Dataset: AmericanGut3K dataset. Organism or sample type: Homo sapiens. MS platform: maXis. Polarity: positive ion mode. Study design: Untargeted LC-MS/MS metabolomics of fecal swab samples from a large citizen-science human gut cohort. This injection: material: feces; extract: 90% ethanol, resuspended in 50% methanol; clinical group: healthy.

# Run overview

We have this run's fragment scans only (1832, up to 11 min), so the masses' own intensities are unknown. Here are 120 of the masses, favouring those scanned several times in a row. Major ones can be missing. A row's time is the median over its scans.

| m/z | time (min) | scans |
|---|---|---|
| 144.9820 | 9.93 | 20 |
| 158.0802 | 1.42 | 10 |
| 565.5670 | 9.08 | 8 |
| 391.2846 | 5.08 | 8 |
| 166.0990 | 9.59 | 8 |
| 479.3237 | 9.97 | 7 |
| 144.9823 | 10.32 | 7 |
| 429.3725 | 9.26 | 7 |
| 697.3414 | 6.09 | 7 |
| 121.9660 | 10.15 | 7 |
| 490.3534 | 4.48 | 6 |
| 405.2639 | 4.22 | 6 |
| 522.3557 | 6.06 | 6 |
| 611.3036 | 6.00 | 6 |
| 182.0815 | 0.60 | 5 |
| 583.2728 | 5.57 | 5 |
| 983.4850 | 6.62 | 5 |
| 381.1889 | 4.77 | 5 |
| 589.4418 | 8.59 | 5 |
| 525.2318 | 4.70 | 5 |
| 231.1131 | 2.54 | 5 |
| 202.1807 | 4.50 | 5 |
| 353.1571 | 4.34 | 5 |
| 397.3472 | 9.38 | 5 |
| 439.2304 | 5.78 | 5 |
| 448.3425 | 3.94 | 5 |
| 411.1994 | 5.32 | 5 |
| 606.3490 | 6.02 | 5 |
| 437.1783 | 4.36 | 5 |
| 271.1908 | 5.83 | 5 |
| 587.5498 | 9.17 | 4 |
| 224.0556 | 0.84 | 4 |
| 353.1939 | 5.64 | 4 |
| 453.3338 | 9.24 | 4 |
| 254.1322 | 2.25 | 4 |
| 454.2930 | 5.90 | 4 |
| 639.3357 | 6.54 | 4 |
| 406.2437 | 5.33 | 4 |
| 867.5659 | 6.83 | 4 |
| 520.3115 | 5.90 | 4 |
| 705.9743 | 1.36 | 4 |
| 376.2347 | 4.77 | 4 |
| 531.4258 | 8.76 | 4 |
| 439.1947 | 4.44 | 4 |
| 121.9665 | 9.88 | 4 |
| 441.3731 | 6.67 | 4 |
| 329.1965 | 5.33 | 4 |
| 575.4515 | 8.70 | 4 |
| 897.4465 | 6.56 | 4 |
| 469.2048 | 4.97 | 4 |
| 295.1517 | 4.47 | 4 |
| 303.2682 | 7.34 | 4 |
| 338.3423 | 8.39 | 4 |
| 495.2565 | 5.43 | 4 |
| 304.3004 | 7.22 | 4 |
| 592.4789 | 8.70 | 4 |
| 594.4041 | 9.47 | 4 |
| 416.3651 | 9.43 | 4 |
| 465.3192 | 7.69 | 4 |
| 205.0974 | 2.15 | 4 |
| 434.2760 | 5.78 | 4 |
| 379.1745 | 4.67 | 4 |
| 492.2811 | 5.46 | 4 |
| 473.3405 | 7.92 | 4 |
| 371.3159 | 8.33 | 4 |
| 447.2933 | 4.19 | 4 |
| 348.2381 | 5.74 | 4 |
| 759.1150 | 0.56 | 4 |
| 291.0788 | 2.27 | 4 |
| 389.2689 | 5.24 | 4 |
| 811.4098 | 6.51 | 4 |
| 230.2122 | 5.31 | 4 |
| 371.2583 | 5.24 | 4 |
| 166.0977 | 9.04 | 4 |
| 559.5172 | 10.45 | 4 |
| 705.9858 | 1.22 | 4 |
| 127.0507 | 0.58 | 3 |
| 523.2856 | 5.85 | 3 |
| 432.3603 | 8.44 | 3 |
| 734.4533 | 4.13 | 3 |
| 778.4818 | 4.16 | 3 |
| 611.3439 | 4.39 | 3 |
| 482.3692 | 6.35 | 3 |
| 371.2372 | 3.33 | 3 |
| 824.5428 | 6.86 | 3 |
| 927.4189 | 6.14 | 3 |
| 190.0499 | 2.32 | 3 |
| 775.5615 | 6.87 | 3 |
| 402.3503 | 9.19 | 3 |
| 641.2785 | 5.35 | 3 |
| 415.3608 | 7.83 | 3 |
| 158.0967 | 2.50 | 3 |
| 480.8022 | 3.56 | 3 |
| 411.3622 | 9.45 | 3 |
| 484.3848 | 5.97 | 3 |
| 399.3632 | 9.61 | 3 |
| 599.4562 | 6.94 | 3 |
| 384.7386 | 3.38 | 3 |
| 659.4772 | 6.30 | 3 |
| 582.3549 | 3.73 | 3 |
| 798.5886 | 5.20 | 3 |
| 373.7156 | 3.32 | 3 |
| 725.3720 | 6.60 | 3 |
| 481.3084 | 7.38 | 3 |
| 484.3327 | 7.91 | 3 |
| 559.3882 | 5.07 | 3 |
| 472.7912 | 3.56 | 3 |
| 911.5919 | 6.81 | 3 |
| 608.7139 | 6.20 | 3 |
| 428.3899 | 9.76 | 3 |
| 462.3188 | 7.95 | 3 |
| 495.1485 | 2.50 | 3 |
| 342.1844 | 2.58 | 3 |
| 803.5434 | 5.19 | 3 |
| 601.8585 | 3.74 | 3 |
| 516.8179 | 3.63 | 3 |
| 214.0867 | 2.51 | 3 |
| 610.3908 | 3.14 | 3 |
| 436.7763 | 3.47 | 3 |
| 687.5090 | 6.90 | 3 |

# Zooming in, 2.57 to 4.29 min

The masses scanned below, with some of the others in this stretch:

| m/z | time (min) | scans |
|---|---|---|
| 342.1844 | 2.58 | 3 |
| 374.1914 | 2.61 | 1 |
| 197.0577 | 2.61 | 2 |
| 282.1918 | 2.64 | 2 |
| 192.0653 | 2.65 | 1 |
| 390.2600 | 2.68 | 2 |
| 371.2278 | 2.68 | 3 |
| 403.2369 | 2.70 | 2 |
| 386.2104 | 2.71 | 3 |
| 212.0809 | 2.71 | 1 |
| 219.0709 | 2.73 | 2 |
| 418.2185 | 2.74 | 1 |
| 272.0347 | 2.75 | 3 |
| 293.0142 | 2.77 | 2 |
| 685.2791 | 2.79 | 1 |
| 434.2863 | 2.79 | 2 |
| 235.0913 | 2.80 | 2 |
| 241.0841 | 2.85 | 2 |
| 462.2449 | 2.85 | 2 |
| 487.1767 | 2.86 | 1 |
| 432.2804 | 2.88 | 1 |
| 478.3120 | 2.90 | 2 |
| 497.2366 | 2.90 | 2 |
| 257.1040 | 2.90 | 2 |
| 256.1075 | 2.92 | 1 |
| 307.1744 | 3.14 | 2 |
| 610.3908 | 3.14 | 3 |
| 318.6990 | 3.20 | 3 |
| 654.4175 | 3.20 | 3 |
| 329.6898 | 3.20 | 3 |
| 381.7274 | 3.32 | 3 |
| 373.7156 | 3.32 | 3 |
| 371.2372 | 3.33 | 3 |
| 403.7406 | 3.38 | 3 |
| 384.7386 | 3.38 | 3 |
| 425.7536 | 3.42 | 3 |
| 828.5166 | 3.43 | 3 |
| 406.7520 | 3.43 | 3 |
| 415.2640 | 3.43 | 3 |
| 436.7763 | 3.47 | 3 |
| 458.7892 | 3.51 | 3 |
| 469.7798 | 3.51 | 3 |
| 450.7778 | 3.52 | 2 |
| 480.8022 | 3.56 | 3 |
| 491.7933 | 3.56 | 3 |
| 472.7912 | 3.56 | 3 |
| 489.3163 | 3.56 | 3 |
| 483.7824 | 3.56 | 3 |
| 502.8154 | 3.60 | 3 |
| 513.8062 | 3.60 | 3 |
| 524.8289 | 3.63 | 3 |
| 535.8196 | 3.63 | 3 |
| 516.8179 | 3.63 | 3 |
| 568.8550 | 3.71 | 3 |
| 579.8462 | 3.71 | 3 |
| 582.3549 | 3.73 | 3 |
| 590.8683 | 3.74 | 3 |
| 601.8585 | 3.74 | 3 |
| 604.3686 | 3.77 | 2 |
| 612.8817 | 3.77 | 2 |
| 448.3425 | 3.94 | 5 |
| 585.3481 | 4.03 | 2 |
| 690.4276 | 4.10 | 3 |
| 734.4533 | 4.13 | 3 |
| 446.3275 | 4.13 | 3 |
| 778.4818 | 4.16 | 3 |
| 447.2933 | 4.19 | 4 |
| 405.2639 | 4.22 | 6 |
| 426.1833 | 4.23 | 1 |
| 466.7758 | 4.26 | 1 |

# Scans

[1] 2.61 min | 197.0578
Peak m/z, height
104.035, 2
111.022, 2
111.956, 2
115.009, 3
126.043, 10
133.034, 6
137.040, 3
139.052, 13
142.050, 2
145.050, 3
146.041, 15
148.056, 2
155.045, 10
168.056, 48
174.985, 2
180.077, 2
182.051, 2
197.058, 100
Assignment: Tentative composition C11H10NaO2+. This ion alone may not settle the call.

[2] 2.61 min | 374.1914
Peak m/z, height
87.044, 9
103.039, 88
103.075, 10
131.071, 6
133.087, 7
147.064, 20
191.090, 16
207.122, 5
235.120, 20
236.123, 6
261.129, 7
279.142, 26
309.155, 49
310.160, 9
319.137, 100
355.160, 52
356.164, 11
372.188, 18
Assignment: Fragments with one fitting formula: 131.071 C6H11O3+, 103.075 C5H11O2+, 103.039 C4H7O3+, 87.044 C4H7O2+.

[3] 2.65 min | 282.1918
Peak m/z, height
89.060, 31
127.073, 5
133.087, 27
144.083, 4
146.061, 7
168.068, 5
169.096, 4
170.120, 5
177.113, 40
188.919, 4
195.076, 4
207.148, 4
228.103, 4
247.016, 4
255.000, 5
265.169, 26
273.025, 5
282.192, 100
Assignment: Tentative composition C12H28NO6+. A better scan would help confirm this.

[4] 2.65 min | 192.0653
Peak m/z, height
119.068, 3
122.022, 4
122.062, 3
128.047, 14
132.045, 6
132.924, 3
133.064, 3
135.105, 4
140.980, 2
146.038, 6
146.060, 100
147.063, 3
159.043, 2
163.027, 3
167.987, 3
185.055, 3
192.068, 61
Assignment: Precursor loses CH2O2 to 146.060. Tentative formulas, best first: C10H10NO3+, score 0.94. Top candidate: [M+H]+ of C10H9NO3. Under C10H10NO3+: assigned product ions: 146.060 C9H8NO+, 132.045 C8H6NO+.

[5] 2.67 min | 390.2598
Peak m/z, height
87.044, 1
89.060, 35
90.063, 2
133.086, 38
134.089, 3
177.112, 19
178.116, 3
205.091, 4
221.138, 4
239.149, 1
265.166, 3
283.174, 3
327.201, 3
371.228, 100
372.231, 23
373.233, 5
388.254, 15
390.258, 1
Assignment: Fragments with one fitting formula: 89.060 C4H9O2+. Commonly read as 89.060 (polyethylene glycol unit), though other structures fit.

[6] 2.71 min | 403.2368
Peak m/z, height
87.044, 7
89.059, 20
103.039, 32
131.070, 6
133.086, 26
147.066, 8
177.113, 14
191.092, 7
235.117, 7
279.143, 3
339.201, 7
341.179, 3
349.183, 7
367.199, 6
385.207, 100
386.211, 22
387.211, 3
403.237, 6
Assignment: Probably not a sample metabolite as such: magnesium adduct ion, MgC14H36N4O6Na+.

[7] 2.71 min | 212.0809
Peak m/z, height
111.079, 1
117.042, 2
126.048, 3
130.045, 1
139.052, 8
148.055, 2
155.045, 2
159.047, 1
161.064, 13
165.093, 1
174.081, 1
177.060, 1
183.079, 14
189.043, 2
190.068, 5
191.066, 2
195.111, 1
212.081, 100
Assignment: Fragments with one fitting formula: 155.045 C6H7N2O3+.

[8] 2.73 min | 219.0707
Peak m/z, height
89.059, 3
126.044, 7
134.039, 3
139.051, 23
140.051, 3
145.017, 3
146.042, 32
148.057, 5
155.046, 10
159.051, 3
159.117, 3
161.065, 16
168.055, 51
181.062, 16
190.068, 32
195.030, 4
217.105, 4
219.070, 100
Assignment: Not annotated.

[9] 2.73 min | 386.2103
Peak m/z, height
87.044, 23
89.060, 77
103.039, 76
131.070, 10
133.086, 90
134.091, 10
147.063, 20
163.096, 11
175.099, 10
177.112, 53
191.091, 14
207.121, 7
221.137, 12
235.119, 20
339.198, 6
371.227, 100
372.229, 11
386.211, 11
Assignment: Probably not a sample metabolite as such: magnesium adduct ion, MgC13H34N2O9+.

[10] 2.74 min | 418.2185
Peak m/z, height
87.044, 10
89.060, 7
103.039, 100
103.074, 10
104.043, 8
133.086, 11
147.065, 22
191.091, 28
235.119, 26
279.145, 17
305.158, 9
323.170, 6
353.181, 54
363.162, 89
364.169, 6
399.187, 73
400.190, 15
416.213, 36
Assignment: Fragments with one fitting formula: 103.039 C4H7O3+, 89.060 C4H9O2+, 87.044 C4H7O2+.

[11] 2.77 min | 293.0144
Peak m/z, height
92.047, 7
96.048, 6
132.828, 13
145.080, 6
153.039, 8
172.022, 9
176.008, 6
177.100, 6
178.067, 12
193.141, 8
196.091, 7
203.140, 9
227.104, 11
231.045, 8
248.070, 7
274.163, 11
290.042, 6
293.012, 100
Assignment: Tentative composition C9H10N4NaO2S2+. This ion alone may not settle the call.

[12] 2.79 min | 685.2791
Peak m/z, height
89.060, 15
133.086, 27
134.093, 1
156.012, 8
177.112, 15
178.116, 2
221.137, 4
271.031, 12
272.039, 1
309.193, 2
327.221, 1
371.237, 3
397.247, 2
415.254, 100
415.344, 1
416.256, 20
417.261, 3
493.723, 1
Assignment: Fragments with one fitting formula: 89.060 C4H9O2+.

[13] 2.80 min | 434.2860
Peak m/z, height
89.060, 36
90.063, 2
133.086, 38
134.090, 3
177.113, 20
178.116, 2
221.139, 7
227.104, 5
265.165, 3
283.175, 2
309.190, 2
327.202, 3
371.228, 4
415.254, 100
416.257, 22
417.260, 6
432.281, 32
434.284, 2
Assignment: Fragments with one fitting formula: 89.060 C4H9O2+. Commonly read as 89.060 (polyethylene glycol unit), though other structures fit.

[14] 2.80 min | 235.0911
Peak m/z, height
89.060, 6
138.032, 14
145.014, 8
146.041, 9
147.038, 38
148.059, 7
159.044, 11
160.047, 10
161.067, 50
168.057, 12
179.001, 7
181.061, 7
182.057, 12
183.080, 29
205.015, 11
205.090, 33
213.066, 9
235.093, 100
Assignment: Fragments with one fitting formula: 145.014 C5H5O5+, 89.060 C4H9O2+.

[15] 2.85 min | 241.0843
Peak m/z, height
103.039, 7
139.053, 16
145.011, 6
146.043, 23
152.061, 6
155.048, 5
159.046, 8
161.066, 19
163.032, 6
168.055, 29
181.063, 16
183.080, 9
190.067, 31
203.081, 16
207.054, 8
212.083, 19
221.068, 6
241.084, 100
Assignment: Precursor loses C2H4O2 to 181.063. Tentative composition C13H14NaO3+. This ion alone may not settle the call.

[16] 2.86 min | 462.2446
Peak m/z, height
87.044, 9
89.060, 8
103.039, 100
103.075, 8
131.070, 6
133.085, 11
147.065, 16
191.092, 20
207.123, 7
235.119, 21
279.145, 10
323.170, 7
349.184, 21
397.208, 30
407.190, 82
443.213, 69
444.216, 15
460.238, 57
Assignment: Fragments with one fitting formula: 131.070 C6H11O3+, 103.039 C4H7O3+, 89.060 C4H9O2+, 87.044 C4H7O2+.

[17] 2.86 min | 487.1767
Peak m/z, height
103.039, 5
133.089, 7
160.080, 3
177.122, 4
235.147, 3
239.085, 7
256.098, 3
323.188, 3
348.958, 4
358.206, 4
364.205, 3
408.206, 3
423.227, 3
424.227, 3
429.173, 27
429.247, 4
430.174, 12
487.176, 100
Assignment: Fragments with one fitting formula: 103.039 C4H7O3+.

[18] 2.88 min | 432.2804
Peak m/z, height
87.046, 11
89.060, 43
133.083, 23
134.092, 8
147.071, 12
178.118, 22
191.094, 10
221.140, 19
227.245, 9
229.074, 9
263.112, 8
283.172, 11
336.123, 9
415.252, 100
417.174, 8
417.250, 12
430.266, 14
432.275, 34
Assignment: Precursor loses NH3 to 415.252. [M+NH4]+ of C18H38O10, probably Nonaethylene glycol, OCCOCCOCCOCCOCCOCCOCCOCCOCCO. Class: Organooxygen compounds. A better scan would help confirm this.
Chance of each structure for C18H38O10 [M+NH4]+: Nonaethylene glycol, OCCOCCOCCOCCOCCOCCOCCOCCOCCO: 81% | something else: 19%

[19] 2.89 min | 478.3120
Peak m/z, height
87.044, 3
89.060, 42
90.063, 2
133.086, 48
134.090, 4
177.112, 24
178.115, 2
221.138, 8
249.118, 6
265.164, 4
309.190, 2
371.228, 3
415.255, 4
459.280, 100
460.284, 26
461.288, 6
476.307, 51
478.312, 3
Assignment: Fragments with one fitting formula: 89.060 C4H9O2+. Commonly read as 89.060 (polyethylene glycol unit), though other structures fit.

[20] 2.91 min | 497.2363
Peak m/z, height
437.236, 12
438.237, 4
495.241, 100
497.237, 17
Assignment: Tentative composition C20H42KO11+. This ion alone may not settle the call. Much of the strong signal is not assigned to this ion.

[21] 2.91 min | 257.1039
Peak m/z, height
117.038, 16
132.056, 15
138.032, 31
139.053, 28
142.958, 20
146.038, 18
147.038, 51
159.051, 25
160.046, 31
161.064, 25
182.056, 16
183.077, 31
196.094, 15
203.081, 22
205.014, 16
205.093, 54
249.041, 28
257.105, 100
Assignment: Fragments with one fitting formula: 132.056 C7H6N3+.

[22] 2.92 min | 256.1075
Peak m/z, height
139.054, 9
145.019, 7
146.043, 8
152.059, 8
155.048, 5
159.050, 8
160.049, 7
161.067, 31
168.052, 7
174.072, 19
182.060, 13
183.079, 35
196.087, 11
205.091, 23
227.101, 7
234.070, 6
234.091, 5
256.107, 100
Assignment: Precursor loses C2H4O2 to 196.087.

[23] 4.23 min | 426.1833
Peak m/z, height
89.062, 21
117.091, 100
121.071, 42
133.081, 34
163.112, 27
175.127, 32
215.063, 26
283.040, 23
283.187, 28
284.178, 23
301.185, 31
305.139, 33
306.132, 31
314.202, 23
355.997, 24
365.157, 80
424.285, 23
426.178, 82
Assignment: Fragments with one fitting formula: 163.112 C11H15O+, 117.091 C6H13O2+.

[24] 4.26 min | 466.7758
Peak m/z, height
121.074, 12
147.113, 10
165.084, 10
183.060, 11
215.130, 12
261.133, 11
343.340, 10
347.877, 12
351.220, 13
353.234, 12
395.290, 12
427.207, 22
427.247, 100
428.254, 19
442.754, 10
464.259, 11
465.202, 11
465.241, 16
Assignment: Fragments with one fitting formula: 147.113 C6H15N2O2+.

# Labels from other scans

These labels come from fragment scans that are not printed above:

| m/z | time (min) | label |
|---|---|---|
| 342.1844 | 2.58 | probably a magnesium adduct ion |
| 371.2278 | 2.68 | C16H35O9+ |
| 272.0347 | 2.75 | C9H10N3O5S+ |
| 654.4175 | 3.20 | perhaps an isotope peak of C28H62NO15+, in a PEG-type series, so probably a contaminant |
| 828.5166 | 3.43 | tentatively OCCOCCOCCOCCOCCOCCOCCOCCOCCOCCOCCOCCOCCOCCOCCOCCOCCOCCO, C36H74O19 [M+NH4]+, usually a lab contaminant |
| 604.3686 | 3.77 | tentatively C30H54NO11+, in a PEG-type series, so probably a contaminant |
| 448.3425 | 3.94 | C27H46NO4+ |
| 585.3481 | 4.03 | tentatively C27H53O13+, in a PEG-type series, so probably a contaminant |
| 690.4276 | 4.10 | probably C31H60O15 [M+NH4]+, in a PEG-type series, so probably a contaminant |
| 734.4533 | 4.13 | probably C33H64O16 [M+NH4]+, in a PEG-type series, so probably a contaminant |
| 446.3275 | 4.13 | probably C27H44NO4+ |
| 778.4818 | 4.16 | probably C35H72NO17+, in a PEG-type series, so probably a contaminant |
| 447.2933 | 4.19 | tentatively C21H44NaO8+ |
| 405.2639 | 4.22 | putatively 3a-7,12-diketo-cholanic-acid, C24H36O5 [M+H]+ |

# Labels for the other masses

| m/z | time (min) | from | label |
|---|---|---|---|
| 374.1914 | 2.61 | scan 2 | unknown |
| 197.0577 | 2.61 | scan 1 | tentatively C11H10NaO2+, in a PEG-type series, so probably a contaminant |
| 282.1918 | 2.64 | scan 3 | tentatively C12H28NO6+ |
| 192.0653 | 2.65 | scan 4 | unknown |
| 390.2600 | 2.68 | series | probably a PEG-type polymer or detergent, one of a series 44.026 Da apart in neutral mass |
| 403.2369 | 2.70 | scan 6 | probably a magnesium adduct ion |
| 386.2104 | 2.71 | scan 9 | probably a magnesium adduct ion |
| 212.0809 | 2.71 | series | probably a PEG-type polymer or detergent, one of a series 44.026 Da apart in neutral mass |
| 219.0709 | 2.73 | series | probably a PEG-type polymer or detergent, one of a series 44.026 Da apart in neutral mass |
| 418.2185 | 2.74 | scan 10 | unknown |
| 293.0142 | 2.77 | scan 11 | tentatively C9H10N4NaO2S2+ |
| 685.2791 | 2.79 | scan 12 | unknown |
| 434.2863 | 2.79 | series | probably a PEG-type polymer or detergent, one of a series 44.026 Da apart in neutral mass |
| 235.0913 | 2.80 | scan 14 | unknown |
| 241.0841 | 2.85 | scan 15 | tentatively C13H14NaO3+, in a PEG-type series, so probably a contaminant |
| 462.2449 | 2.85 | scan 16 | unknown |
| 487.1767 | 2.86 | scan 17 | unknown |
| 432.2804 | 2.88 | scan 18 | likely Nonaethylene glycol, C18H38O10 [M+NH4]+, usually a lab contaminant |
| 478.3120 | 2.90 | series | probably a PEG-type polymer or detergent, one of a series 44.026 Da apart in neutral mass |
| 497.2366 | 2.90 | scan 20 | tentatively C20H42KO11+ (the spectrum may be mixed), in a PEG-type series, so probably a contaminant |
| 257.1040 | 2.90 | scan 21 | unknown |
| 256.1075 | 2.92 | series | probably a PEG-type polymer or detergent, one of a series 44.026 Da apart in neutral mass |
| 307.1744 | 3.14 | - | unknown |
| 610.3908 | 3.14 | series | probably a PEG-type polymer or detergent, one of a series 44.026 Da apart in neutral mass |
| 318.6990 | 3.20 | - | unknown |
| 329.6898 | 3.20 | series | probably a PEG-type polymer or detergent, one of a series 44.026 Da apart in neutral mass |
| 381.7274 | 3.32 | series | probably a PEG-type polymer or detergent, one of a series 44.026 Da apart in neutral mass |
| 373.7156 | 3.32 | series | probably a PEG-type polymer or detergent, one of a series 44.026 Da apart in neutral mass |
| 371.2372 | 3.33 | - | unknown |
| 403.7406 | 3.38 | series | probably a PEG-type polymer or detergent, one of a series 44.026 Da apart in neutral mass |
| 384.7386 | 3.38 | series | probably a PEG-type polymer or detergent, one of a series 44.026 Da apart in neutral mass |
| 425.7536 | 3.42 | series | probably a PEG-type polymer or detergent, one of a series 44.026 Da apart in neutral mass |
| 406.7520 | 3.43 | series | probably a PEG-type polymer or detergent, one of a series 44.026 Da apart in neutral mass |
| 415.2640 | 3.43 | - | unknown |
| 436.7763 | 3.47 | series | probably a PEG-type polymer or detergent, one of a series 44.026 Da apart in neutral mass |
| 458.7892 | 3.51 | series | probably a PEG-type polymer or detergent, one of a series 44.026 Da apart in neutral mass |
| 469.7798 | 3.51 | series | probably a PEG-type polymer or detergent, one of a series 44.026 Da apart in neutral mass |
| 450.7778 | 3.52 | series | probably a PEG-type polymer or detergent, one of a series 44.026 Da apart in neutral mass |
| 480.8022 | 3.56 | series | probably a PEG-type polymer or detergent, one of a series 44.026 Da apart in neutral mass |
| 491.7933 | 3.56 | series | probably a PEG-type polymer or detergent, one of a series 44.026 Da apart in neutral mass |
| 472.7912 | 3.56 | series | probably a PEG-type polymer or detergent, one of a series 44.026 Da apart in neutral mass |
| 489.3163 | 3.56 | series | probably a PEG-type polymer or detergent, one of a series 44.026 Da apart in neutral mass |
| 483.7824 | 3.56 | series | probably a PEG-type polymer or detergent, one of a series 44.026 Da apart in neutral mass |
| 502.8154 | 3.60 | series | probably a PEG-type polymer or detergent, one of a series 44.026 Da apart in neutral mass |
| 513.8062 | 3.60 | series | probably a PEG-type polymer or detergent, one of a series 44.026 Da apart in neutral mass |
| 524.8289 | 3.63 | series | probably a PEG-type polymer or detergent, one of a series 44.026 Da apart in neutral mass |
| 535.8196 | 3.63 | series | probably a PEG-type polymer or detergent, one of a series 44.026 Da apart in neutral mass |
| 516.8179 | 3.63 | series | probably a PEG-type polymer or detergent, one of a series 44.026 Da apart in neutral mass |
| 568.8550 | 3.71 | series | probably a PEG-type polymer or detergent, one of a series 44.026 Da apart in neutral mass |
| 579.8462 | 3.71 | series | probably a PEG-type polymer or detergent, one of a series 44.026 Da apart in neutral mass |
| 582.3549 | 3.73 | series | probably a PEG-type polymer or detergent, one of a series 44.026 Da apart in neutral mass |
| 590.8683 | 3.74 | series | probably a PEG-type polymer or detergent, one of a series 44.026 Da apart in neutral mass |
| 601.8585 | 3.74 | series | probably a PEG-type polymer or detergent, one of a series 44.026 Da apart in neutral mass |
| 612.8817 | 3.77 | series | probably a PEG-type polymer or detergent, one of a series 44.026 Da apart in neutral mass |
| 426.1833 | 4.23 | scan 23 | unknown |
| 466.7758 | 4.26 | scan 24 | unknown |